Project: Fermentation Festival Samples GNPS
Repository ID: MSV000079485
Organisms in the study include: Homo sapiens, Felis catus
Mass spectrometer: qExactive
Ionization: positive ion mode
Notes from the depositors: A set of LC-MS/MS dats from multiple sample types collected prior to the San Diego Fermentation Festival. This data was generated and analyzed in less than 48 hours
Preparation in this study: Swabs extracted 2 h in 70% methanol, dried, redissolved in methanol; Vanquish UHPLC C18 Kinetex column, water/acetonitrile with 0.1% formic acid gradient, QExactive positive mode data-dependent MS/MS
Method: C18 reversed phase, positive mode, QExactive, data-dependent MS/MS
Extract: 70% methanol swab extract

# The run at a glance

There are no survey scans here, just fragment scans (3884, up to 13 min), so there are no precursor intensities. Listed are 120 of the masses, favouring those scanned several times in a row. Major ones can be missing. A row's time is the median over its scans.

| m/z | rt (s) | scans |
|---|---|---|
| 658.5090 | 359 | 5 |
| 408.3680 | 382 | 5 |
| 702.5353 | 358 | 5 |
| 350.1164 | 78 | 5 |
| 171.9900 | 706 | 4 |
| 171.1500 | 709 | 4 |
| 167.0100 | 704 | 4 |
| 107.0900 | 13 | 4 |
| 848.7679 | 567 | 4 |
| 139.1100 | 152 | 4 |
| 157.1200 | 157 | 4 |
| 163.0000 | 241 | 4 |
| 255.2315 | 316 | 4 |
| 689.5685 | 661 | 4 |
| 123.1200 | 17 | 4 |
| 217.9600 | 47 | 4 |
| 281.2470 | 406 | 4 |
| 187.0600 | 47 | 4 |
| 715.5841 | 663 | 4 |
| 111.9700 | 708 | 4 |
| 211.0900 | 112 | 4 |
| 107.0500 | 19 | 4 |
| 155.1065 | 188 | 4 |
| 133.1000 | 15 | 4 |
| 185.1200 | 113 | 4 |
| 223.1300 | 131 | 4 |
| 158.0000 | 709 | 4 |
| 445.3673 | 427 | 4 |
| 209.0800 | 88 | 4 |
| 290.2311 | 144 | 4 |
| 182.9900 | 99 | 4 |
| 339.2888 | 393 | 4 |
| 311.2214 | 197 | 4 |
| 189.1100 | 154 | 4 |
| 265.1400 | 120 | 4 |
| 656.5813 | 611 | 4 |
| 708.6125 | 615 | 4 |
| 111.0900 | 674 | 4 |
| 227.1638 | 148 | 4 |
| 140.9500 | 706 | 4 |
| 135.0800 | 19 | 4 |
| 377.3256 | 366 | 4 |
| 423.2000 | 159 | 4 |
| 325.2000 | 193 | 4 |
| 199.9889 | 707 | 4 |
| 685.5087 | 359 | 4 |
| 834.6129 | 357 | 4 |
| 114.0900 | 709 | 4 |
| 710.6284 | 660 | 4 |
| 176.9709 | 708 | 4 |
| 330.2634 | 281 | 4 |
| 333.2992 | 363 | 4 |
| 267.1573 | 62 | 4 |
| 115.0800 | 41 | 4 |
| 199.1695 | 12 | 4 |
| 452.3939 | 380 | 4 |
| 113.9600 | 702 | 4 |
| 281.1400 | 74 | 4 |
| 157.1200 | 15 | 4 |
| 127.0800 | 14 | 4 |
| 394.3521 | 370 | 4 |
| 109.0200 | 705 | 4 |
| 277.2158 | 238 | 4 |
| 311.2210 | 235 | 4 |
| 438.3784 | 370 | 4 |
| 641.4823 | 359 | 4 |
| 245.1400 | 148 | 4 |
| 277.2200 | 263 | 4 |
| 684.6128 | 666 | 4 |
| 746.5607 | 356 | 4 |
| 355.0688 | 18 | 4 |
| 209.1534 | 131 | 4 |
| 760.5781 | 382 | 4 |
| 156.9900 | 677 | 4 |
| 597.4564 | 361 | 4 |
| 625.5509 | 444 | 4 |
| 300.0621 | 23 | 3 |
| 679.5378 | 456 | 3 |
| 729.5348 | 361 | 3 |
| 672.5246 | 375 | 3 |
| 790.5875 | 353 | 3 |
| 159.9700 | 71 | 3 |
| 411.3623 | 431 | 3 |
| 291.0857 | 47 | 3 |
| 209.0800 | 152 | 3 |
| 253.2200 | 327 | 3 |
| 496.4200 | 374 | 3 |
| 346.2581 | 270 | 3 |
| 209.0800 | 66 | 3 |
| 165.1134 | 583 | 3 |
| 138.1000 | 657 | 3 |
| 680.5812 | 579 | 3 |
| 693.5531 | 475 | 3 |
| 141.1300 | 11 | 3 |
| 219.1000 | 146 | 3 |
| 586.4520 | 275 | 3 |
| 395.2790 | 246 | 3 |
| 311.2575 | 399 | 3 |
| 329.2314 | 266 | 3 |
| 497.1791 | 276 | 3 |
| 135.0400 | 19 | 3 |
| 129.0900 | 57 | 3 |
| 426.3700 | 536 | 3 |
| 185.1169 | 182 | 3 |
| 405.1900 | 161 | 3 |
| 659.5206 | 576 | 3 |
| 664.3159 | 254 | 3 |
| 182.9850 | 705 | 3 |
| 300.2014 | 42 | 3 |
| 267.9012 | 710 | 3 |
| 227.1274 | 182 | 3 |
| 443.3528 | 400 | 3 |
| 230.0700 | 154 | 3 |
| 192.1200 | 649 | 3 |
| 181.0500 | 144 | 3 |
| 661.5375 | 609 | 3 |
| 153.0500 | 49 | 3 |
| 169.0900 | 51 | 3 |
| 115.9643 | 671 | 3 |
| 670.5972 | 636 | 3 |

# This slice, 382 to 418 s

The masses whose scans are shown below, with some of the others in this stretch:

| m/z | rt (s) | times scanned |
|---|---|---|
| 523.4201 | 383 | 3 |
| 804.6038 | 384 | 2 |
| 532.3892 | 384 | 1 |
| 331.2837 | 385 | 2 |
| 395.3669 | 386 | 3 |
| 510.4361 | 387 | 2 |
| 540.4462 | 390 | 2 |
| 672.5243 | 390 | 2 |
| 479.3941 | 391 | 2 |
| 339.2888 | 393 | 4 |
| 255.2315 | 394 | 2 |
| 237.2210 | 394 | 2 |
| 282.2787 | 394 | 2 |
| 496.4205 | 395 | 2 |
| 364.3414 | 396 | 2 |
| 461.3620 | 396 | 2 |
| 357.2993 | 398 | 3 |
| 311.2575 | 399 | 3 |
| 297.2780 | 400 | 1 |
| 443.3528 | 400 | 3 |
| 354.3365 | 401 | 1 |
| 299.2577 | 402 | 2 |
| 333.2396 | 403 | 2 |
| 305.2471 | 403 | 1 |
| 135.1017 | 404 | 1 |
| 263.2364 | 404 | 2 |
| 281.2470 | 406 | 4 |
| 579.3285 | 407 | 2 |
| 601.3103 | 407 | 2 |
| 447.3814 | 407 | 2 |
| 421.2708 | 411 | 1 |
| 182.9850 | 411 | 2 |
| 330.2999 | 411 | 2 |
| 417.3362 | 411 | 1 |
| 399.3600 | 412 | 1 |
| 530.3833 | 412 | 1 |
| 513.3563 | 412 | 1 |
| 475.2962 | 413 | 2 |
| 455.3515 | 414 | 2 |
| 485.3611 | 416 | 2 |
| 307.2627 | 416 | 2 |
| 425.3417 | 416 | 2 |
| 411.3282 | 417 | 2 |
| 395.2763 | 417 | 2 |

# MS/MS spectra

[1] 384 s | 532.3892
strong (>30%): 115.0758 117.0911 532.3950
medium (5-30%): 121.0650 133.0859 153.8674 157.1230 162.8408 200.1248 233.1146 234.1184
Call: Fragments with one fitting formula: 157.1230 C9H17O2+, 133.0859 C6H13O3+, 121.0650 C8H9O+, 117.0911 C6H13O2+, 115.0758 C6H11O2+. Often a marker: 133.0859 (polyethylene glycol unit); isomers are possible. Formula: undetermined. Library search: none.

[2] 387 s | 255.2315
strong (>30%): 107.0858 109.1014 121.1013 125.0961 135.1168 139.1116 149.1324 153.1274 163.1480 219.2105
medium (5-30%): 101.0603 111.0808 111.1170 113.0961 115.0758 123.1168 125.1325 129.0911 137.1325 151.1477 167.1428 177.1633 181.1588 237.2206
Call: Level 3: C16H30O2 | [M+H]+ | FA 16:1 or isomer. (fatty acid).
Fragment ions:
- m/z 107.0858 C8H11+
- m/z 109.1014 C8H13+ (C8H18O2 lost)
- m/z 111.0808 C7H11O+ (C9H20O lost)
- m/z 111.1170 C8H15+ (C8H16O2 lost)
- m/z 113.0961 C7H13O+ (C9H18O lost)
- m/z 121.1013 C9H13+
- m/z 123.1168 C9H15+ (C7H16O2 lost)
- m/z 125.0961 C8H13O+ (C8H18O lost)
- m/z 125.1325 C9H17+ (C7H14O2 lost)
- m/z 135.1168 C10H15+
- m/z 137.1325 C10H17+ (C6H14O2 lost)
- m/z 139.1116 C9H15O+ (C7H16O lost)
- m/z 151.1477 C11H19+ (C5H12O2 lost)
- m/z 153.1274 C10H17O+ (C6H14O lost)
- m/z 167.1428 C11H19O+ (C5H12O lost)
- m/z 177.1633 C13H21+

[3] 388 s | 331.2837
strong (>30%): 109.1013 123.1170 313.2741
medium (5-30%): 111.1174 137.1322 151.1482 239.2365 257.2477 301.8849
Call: [M+H]+ of C19H38O4. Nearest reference: MG 16:0; the fit is partial. The spectrum gives chain length, not branching or attachment site.
Fragment ions:
- m/z 109.1013 C8H13+
- m/z 111.1174 C8H15+
- m/z 123.1170 C9H15+
- m/z 137.1322 C10H17+
- m/z 151.1482 C11H19+
- m/z 239.2365 C16H31O+ (C3H8O3 lost)
- m/z 257.2477 C16H33O2+ (C3H6O2 lost)
- m/z 313.2741 C19H37O3+ (H2O lost)

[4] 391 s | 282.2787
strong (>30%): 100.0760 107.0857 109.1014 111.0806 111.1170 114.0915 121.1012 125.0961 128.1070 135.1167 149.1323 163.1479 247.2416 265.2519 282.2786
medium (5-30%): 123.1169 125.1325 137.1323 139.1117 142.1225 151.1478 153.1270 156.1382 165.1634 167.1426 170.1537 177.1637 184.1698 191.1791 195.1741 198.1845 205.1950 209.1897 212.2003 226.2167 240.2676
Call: [M+H]+ of C18H35NO. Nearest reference: FA 18:1 amide; the fit is partial. The chain is known only by its carbons and double bonds.
Fragment ions:
- m/z 100.0760 C5H10NO+ (C13H26 lost)
- m/z 107.0857 C8H11+
- m/z 109.1014 C8H13+ (C10H23NO lost)
- m/z 111.0806 C7H11O+ (C11H25N lost)
- m/z 111.1170 C8H15+ (C10H21NO lost)
- m/z 114.0915 C6H12NO+ (C12H24 lost)
- m/z 121.1012 C9H13+
- m/z 123.1169 C9H15+ (C9H21NO lost)
- m/z 125.0961 C8H13O+ (C10H23N lost)
- m/z 125.1325 C9H17+ (C9H19NO lost)
- m/z 128.1070 C7H14NO+ (C11H22 lost)
- m/z 135.1167 C10H15+
- m/z 137.1323 C10H17+ (C8H19NO lost)
- m/z 139.1117 C9H15O+ (C9H21N lost)
- m/z 142.1225 C8H16NO+ (C10H20 lost)
- m/z 149.1323 C11H17+
- m/z 151.1478 C11H19+ (C7H17NO lost)
- m/z 153.1270 C10H17O+ (C8H19N lost)
- m/z 156.1382 C9H18NO+ (C9H18 lost)
- m/z 165.1634 C12H21+ (C6H15NO lost)
- m/z 167.1426 C11H19O+ (C7H17N lost)
- m/z 170.1537 C10H20NO+ (C8H16 lost)
- m/z 184.1698 C11H22NO+ (C7H14 lost)
- m/z 195.1741 C13H23O+ (C5H13N lost)
- m/z 198.1845 C12H24NO+ (C6H12 lost)
- m/z 212.2003 C13H26NO+ (C5H10 lost)
- m/z 226.2167 C14H28NO+ (C4H8 lost)
- m/z 247.2416 C18H31+ (H2O + NH3 lost)
- m/z 265.2519 C18H33O+ (NH3 lost)
- m/z 282.2786 C18H36NO+ (precursor)

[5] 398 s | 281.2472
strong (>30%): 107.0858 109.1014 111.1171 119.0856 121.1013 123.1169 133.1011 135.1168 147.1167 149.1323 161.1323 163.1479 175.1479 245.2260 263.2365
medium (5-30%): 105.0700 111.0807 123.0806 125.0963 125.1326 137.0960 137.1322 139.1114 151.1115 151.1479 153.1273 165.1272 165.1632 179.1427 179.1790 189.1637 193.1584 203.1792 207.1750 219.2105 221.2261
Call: [M+H]+ of C18H32O2. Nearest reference: FA 18:2; the fit is partial. Double-bond position and branching are not determined.
Fragment ions:
- m/z 105.0700 C8H9+
- m/z 107.0858 C8H11+ (C10H22O2 lost)
- m/z 109.1014 C8H13+ (C10H20O2 lost)
- m/z 111.0807 C7H11O+ (C11H22O lost)
- m/z 111.1171 C8H15+ (C10H18O2 lost)
- m/z 119.0856 C9H11+
- m/z 121.1013 C9H13+ (C9H20O2 lost)
- m/z 123.1169 C9H15+ (C9H18O2 lost)
- m/z 125.0963 C8H13O+ (C10H20O lost)
- m/z 125.1326 C9H17+ (C9H16O2 lost)
- m/z 133.1011 C10H13+
- m/z 135.1168 C10H15+ (C8H18O2 lost)
- m/z 137.0960 C9H13O+ (C9H20O lost)
- m/z 137.1322 C10H17+ (C8H16O2 lost)
- m/z 139.1114 C9H15O+ (C9H18O lost)
- m/z 147.1167 C11H15+
- m/z 149.1323 C11H17+ (C7H16O2 lost)
- m/z 151.1115 C10H15O+ (C8H18O lost)
- m/z 151.1479 C11H19+ (C7H14O2 lost)
- m/z 153.1273 C10H17O+ (C8H16O lost)
- m/z 163.1479 C12H19+ (C6H14O2 lost)
- m/z 165.1272 C11H17O+ (C7H16O lost)
- m/z 165.1632 C12H21+ (C6H12O2 lost)
- m/z 179.1427 C12H19O+ (C6H14O lost)
- m/z 179.1790 C13H23+ (C5H10O2 lost)
- m/z 193.1584 C13H21O+ (C5H12O lost)
- m/z 207.1750 C14H23O+ (C4H10O lost)
- m/z 219.2105 C16H27+ (C2H6O2 lost)
- m/z 221.2261 C16H29+ (C2H4O2 lost)
- m/z 245.2260 C18H29+ (2 H2O lost)
- m/z 263.2365 C18H31O+ (H2O lost)

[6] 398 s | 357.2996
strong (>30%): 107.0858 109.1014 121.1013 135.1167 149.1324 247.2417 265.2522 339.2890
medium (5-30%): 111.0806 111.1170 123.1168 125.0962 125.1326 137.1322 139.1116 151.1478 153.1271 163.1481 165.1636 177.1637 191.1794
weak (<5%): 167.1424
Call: Level 3: C21H40O4 | [M+H]+ | MG 18:1 or isomer. The chain is known only by its carbons and double bonds. Class: monoacylglycerol.
Fragment ions:
- m/z 107.0858 C8H11+
- m/z 109.1014 C8H13+
- m/z 111.0806 C7H11O+
- m/z 111.1170 C8H15+
- m/z 121.1013 C9H13+
- m/z 123.1168 C9H15+
- m/z 125.0962 C8H13O+
- m/z 125.1326 C9H17+
- m/z 135.1167 C10H15+
- m/z 137.1322 C10H17+
- m/z 139.1116 C9H15O+
- m/z 149.1324 C11H17+
- m/z 151.1478 C11H19+
- m/z 153.1271 C10H17O+
- m/z 163.1481 C12H19+
- m/z 165.1636 C12H21+ (C9H20O4 lost)
- m/z 167.1424 C11H19O+ (C10H22O3 lost)
- m/z 177.1637 C13H21+
- m/z 191.1794 C14H23+
- m/z 247.2417 C18H31+
- m/z 265.2522 C18H33O+ (C3H8O3 lost)
- m/z 339.2890 C21H39O3+ (H2O lost)

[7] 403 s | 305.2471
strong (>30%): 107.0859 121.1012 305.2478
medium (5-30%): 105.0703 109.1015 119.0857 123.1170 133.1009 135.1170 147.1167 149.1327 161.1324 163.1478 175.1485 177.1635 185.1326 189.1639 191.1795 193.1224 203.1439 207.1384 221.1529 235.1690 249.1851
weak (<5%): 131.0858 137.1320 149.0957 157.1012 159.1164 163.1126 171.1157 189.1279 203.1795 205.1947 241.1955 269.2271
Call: Tentative: FA 20:4 (C20H32O2, [M+H]+). The chain is known only by its carbons and double bonds.
Fragment ions:
- m/z 105.0703 C8H9+
- m/z 107.0859 C8H11+ (C12H22O2 lost)
- m/z 109.1015 C8H13+ (C12H20O2 lost)
- m/z 119.0857 C9H11+ (C11H22O2 lost)
- m/z 121.1012 C9H13+ (C11H20O2 lost)
- m/z 123.1170 C9H15+ (C11H18O2 lost)
- m/z 131.0858 C10H11+ (C10H22O2 lost)
- m/z 133.1009 C10H13+ (C10H20O2 lost)
- m/z 135.1170 C10H15+ (C10H18O2 lost)
- m/z 137.1320 C10H17+ (C10H16O2 lost)
- m/z 147.1167 C11H15+ (C9H18O2 lost)
- m/z 149.0957 C10H13O+ (C10H20O lost)
- m/z 149.1327 C11H17+ (C9H16O2 lost)
- m/z 161.1324 C12H17+ (C8H16O2 lost)
- m/z 163.1478 C12H19+ (C8H14O2 lost)
- m/z 175.1485 C13H19+ (C7H14O2 lost)
- m/z 177.1635 C13H21+ (C7H12O2 lost)
- m/z 189.1279 C13H17O+ (C7H16O lost)
- m/z 191.1795 C14H23+ (C6H10O2 lost)
- m/z 193.1224 C12H17O2+ (C8H16 lost)
- m/z 203.1439 C14H19O+ (C6H14O lost)
- m/z 203.1795 C15H23+ (C5H10O2 lost)
- m/z 205.1947 C15H25+ (C5H8O2 lost)
- m/z 207.1384 C13H19O2+ (C7H14 lost)
- m/z 221.1529 C14H21O2+ (C6H12 lost)
- m/z 235.1690 C15H23O2+ (C5H10 lost)
- m/z 269.2271 C20H29+ (2 H2O lost)
- m/z 305.2478 C20H33O2+ (precursor)

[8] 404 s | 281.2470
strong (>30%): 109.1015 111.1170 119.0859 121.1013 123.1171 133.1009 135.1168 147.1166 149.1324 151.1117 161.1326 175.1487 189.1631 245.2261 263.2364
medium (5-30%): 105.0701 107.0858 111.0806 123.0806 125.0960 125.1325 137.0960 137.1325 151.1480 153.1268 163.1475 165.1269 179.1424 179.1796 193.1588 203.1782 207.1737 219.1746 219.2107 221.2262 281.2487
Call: Level 3: C18H32O2 | [M+H]+ | FA 18:2 or isomer. Double-bond position and branching are not determined. Class: fatty acid.
Fragment ions:
- m/z 105.0701 C8H9+
- m/z 107.0858 C8H11+ (C10H22O2 lost)
- m/z 109.1015 C8H13+ (C10H20O2 lost)
- m/z 111.0806 C7H11O+ (C11H22O lost)
- m/z 111.1170 C8H15+ (C10H18O2 lost)
- m/z 119.0859 C9H11+
- m/z 121.1013 C9H13+ (C9H20O2 lost)
- m/z 123.1171 C9H15+ (C9H18O2 lost)
- m/z 125.0960 C8H13O+ (C10H20O lost)
- m/z 125.1325 C9H17+ (C9H16O2 lost)
- m/z 133.1009 C10H13+
- m/z 135.1168 C10H15+ (C8H18O2 lost)
- m/z 137.0960 C9H13O+ (C9H20O lost)
- m/z 137.1325 C10H17+ (C8H16O2 lost)
- m/z 147.1166 C11H15+
- m/z 149.1324 C11H17+ (C7H16O2 lost)
- m/z 151.1117 C10H15O+ (C8H18O lost)
- m/z 151.1480 C11H19+ (C7H14O2 lost)
- m/z 153.1268 C10H17O+ (C8H16O lost)
- m/z 163.1475 C12H19+ (C6H14O2 lost)
- m/z 165.1269 C11H17O+ (C7H16O lost)
- m/z 179.1424 C12H19O+ (C6H14O lost)
- m/z 179.1796 C13H23+ (C5H10O2 lost)
- m/z 193.1588 C13H21O+ (C5H12O lost)
- m/z 207.1737 C14H23O+ (C4H10O lost)
- m/z 219.2107 C16H27+ (C2H6O2 lost)
- m/z 221.2262 C16H29+ (C2H4O2 lost)
- m/z 245.2261 C18H29+ (2 H2O lost)
- m/z 263.2364 C18H31O+ (H2O lost)
- m/z 281.2487 C18H33O2+ (precursor)

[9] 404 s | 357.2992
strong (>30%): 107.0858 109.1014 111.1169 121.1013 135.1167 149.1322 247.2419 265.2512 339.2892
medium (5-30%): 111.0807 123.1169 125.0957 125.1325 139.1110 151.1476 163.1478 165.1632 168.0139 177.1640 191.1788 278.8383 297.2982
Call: C21H40O4, [M+H]+: MG 18:1 or an isomer (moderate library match). Double-bond position and branching are not determined. Belongs to monoacylglycerol.
Fragment ions:
- m/z 107.0858 C8H11+
- m/z 109.1014 C8H13+
- m/z 111.0807 C7H11O+
- m/z 111.1169 C8H15+
- m/z 121.1013 C9H13+
- m/z 123.1169 C9H15+
- m/z 125.0957 C8H13O+
- m/z 125.1325 C9H17+
- m/z 135.1167 C10H15+
- m/z 139.1110 C9H15O+
- m/z 149.1322 C11H17+
- m/z 151.1476 C11H19+
- m/z 163.1478 C12H19+
- m/z 165.1632 C12H21+ (C9H20O4 lost)
- m/z 177.1640 C13H21+
- m/z 191.1788 C14H23+
- m/z 247.2419 C18H31+
- m/z 265.2512 C18H33O+ (C3H8O3 lost)
- m/z 339.2892 C21H39O3+ (H2O lost)

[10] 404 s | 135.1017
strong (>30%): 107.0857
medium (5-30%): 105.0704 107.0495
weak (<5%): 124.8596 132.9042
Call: Formula: undetermined. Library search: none.

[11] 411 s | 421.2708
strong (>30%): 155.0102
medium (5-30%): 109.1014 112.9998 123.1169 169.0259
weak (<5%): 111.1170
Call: Fragments with one fitting formula: 123.1169 C9H15+, 109.1014 C8H13+. Formula: undetermined. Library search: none.

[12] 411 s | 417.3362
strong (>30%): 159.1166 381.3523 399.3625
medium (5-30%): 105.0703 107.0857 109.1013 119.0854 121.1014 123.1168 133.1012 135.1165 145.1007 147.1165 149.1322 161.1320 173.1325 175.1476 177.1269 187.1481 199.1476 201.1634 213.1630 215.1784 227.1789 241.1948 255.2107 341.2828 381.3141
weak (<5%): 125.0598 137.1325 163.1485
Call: Fragments with one fitting formula: 173.1325 C13H17+, 161.1320 C12H17+, 159.1166 C12H15+, 149.1322 C11H17+, 147.1165 C11H15+, 145.1007 C11H13+, 135.1165 C10H15+, 133.1012 C10H13+, 123.1168 C9H15+, 121.1014 C9H13+, 119.0854 C9H11+, 109.1013 C8H13+, 107.0857 C8H11+, 105.0703 C8H9+. Formula: undetermined. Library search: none.

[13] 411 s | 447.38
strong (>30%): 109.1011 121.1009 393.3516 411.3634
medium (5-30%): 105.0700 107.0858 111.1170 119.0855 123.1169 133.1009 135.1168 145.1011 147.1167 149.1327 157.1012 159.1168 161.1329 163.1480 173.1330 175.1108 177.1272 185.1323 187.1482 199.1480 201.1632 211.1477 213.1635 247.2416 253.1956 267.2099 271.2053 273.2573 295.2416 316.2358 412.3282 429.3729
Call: Fragments with one fitting formula: 173.1330 C13H17+, 163.1480 C12H19+, 161.1329 C12H17+, 159.1168 C12H15+, 157.1012 C12H13+, 149.1327 C11H17+, 147.1167 C11H15+, 145.1011 C11H13+, 135.1168 C10H15+, 133.1009 C10H13+, 123.1169 C9H15+, 121.1009 C9H13+, 119.0855 C9H11+, 111.1170 C8H15+, 109.1011 C8H13+, 107.0858 C8H11+, 105.0700 C8H9+. Formula: undetermined. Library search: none.

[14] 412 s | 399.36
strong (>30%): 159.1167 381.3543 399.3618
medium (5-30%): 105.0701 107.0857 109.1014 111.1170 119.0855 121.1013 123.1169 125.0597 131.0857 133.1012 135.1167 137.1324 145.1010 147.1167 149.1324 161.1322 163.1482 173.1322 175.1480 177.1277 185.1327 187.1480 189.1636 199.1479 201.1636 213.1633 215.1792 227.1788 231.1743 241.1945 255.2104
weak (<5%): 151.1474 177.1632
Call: Fragments with one fitting formula: 173.1322 C13H17+, 163.1482 C12H19+, 161.1322 C12H17+, 159.1167 C12H15+, 149.1324 C11H17+, 147.1167 C11H15+, 145.1010 C11H13+, 137.1324 C10H17+, 135.1167 C10H15+, 133.1012 C10H13+, 131.0857 C10H11+, 125.0597 C7H9O2+, 123.1169 C9H15+, 121.1013 C9H13+, 119.0855 C9H11+, 111.1170 C8H15+, 109.1014 C8H13+, 107.0857 C8H11+, 105.0701 C8H9+. Formula: undetermined. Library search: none.

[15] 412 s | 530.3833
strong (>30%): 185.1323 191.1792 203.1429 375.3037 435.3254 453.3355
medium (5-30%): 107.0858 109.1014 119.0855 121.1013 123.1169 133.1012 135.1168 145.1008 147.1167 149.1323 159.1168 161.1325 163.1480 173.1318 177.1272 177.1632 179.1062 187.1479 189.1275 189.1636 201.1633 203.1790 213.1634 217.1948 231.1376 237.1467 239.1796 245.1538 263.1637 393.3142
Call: Fragments with one fitting formula: 173.1318 C13H17+, 163.1480 C12H19+, 161.1325 C12H17+, 159.1168 C12H15+, 149.1323 C11H17+, 147.1167 C11H15+, 145.1008 C11H13+, 135.1168 C10H15+, 133.1012 C10H13+, 123.1169 C9H15+, 121.1013 C9H13+, 119.0855 C9H11+, 109.1014 C8H13+, 107.0858 C8H11+. Formula: undetermined. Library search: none.

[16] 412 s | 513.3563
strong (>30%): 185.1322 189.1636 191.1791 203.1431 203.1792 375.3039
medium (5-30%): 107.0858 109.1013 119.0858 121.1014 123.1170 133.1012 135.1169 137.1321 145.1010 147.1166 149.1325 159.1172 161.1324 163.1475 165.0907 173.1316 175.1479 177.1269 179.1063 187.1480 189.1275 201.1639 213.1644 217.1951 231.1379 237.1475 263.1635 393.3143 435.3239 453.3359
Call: Fragments with one fitting formula: 173.1316 C13H17+, 163.1475 C12H19+, 161.1324 C12H17+, 159.1172 C12H15+, 149.1325 C11H17+, 147.1166 C11H15+, 145.1010 C11H13+, 137.1321 C10H17+, 135.1169 C10H15+, 133.1012 C10H13+, 123.1170 C9H15+, 121.1014 C9H13+, 119.0858 C9H11+, 109.1013 C8H13+, 107.0858 C8H11+. Formula: undetermined. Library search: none.

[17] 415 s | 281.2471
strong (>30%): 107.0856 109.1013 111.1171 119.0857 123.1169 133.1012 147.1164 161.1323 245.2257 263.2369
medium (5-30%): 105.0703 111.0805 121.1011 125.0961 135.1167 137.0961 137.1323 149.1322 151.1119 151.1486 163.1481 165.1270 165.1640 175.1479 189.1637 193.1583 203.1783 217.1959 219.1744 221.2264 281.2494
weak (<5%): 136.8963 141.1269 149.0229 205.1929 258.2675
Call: Tentative: FA 18:2 (C18H32O2, [M+H]+).
Fragment ions:
- m/z 105.0703 C8H9+
- m/z 107.0856 C8H11+ (C10H22O2 lost)
- m/z 109.1013 C8H13+ (C10H20O2 lost)
- m/z 111.0805 C7H11O+ (C11H22O lost)
- m/z 111.1171 C8H15+ (C10H18O2 lost)
- m/z 119.0857 C9H11+
- m/z 121.1011 C9H13+ (C9H20O2 lost)
- m/z 123.1169 C9H15+ (C9H18O2 lost)
- m/z 125.0961 C8H13O+ (C10H20O lost)
- m/z 133.1012 C10H13+
- m/z 135.1167 C10H15+ (C8H18O2 lost)
- m/z 137.0961 C9H13O+ (C9H20O lost)
- m/z 137.1323 C10H17+ (C8H16O2 lost)
- m/z 147.1164 C11H15+
- m/z 149.1322 C11H17+ (C7H16O2 lost)
- m/z 151.1119 C10H15O+ (C8H18O lost)
- m/z 151.1486 C11H19+ (C7H14O2 lost)
- m/z 163.1481 C12H19+ (C6H14O2 lost)
- m/z 165.1270 C11H17O+ (C7H16O lost)
- m/z 165.1640 C12H21+ (C6H12O2 lost)
- m/z 193.1583 C13H21O+ (C5H12O lost)
- m/z 221.2264 C16H29+ (C2H4O2 lost)
- m/z 245.2257 C18H29+ (2 H2O lost)
- m/z 263.2369 C18H31O+ (H2O lost)
- m/z 281.2494 C18H33O2+ (precursor)

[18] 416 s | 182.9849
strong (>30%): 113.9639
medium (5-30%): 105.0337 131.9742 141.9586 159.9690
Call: Likely inorganic or metal-containing ion.

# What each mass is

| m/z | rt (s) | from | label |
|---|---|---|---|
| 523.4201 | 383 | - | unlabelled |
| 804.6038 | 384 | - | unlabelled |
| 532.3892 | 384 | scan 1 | unlabelled |
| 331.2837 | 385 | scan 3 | tentatively MG 16:0 or an isomer, C19H38O4 [M+H]+ |
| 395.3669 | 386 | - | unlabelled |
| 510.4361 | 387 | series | probably an ethoxylated polymer, one of a series with steps of C2H4O |
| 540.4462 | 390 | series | probably an ethoxylated polymer, one of a series with steps of C2H4O |
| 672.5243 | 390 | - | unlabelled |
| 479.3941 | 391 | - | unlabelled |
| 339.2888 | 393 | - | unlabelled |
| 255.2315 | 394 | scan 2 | tentatively FA 16:1 or an isomer, C16H30O2 [M+H]+ |
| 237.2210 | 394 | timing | probably [M+H-H2O]+ of the molecule that gives 255.2315 (tentatively FA 16:1 or an isomer) |
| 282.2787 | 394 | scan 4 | tentatively FA 18:1 amide or an isomer, C18H35NO [M+H]+, usually a lab contaminant |
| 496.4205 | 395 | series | probably an ethoxylated polymer, one of a series with steps of C2H4O |
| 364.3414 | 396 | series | probably an ethoxylated polymer, one of a series with steps of C2H4O |
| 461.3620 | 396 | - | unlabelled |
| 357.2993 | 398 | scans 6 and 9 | tentatively MG 18:1 or an isomer, C21H40O4 [M+H]+ |
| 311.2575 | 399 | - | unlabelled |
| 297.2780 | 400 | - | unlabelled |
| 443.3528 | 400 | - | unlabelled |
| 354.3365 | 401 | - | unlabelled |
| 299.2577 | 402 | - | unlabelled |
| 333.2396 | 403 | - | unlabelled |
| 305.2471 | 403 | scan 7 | tentatively FA 20:4 or an isomer, C20H32O2 [M+H]+ |
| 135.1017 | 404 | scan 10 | unlabelled |
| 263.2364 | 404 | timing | probably [M+H-H2O]+ of the molecule that gives 281.2470 (tentatively FA 18:2 or an isomer) |
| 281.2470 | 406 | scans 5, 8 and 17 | tentatively FA 18:2 or an isomer, C18H32O2 [M+H]+ |
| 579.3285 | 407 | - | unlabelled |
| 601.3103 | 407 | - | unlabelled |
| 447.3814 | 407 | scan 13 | unlabelled |
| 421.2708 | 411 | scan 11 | unlabelled |
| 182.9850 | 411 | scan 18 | probably an inorganic or metal-containing ion |
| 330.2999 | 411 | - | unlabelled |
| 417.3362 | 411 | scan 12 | unlabelled |
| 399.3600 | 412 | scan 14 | unlabelled |
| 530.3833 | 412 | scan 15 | unlabelled |
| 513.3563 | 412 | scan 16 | unlabelled |
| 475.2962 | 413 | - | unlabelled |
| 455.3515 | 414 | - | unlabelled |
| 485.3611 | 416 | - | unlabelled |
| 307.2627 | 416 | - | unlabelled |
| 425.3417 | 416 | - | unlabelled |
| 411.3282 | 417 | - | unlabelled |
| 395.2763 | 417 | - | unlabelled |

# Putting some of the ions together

- At 394 s, 2 masses probably come from one molecule, tentatively FA 16:1 or an isomer (C16H30O2): 255.2315 [M+H]+ and 237.2210 [M+H-H2O]+.
- At 406 s, 2 masses probably come from one molecule, tentatively FA 18:2 or an isomer (C18H32O2): 281.2470 [M+H]+ and 263.2364 [M+H-H2O]+.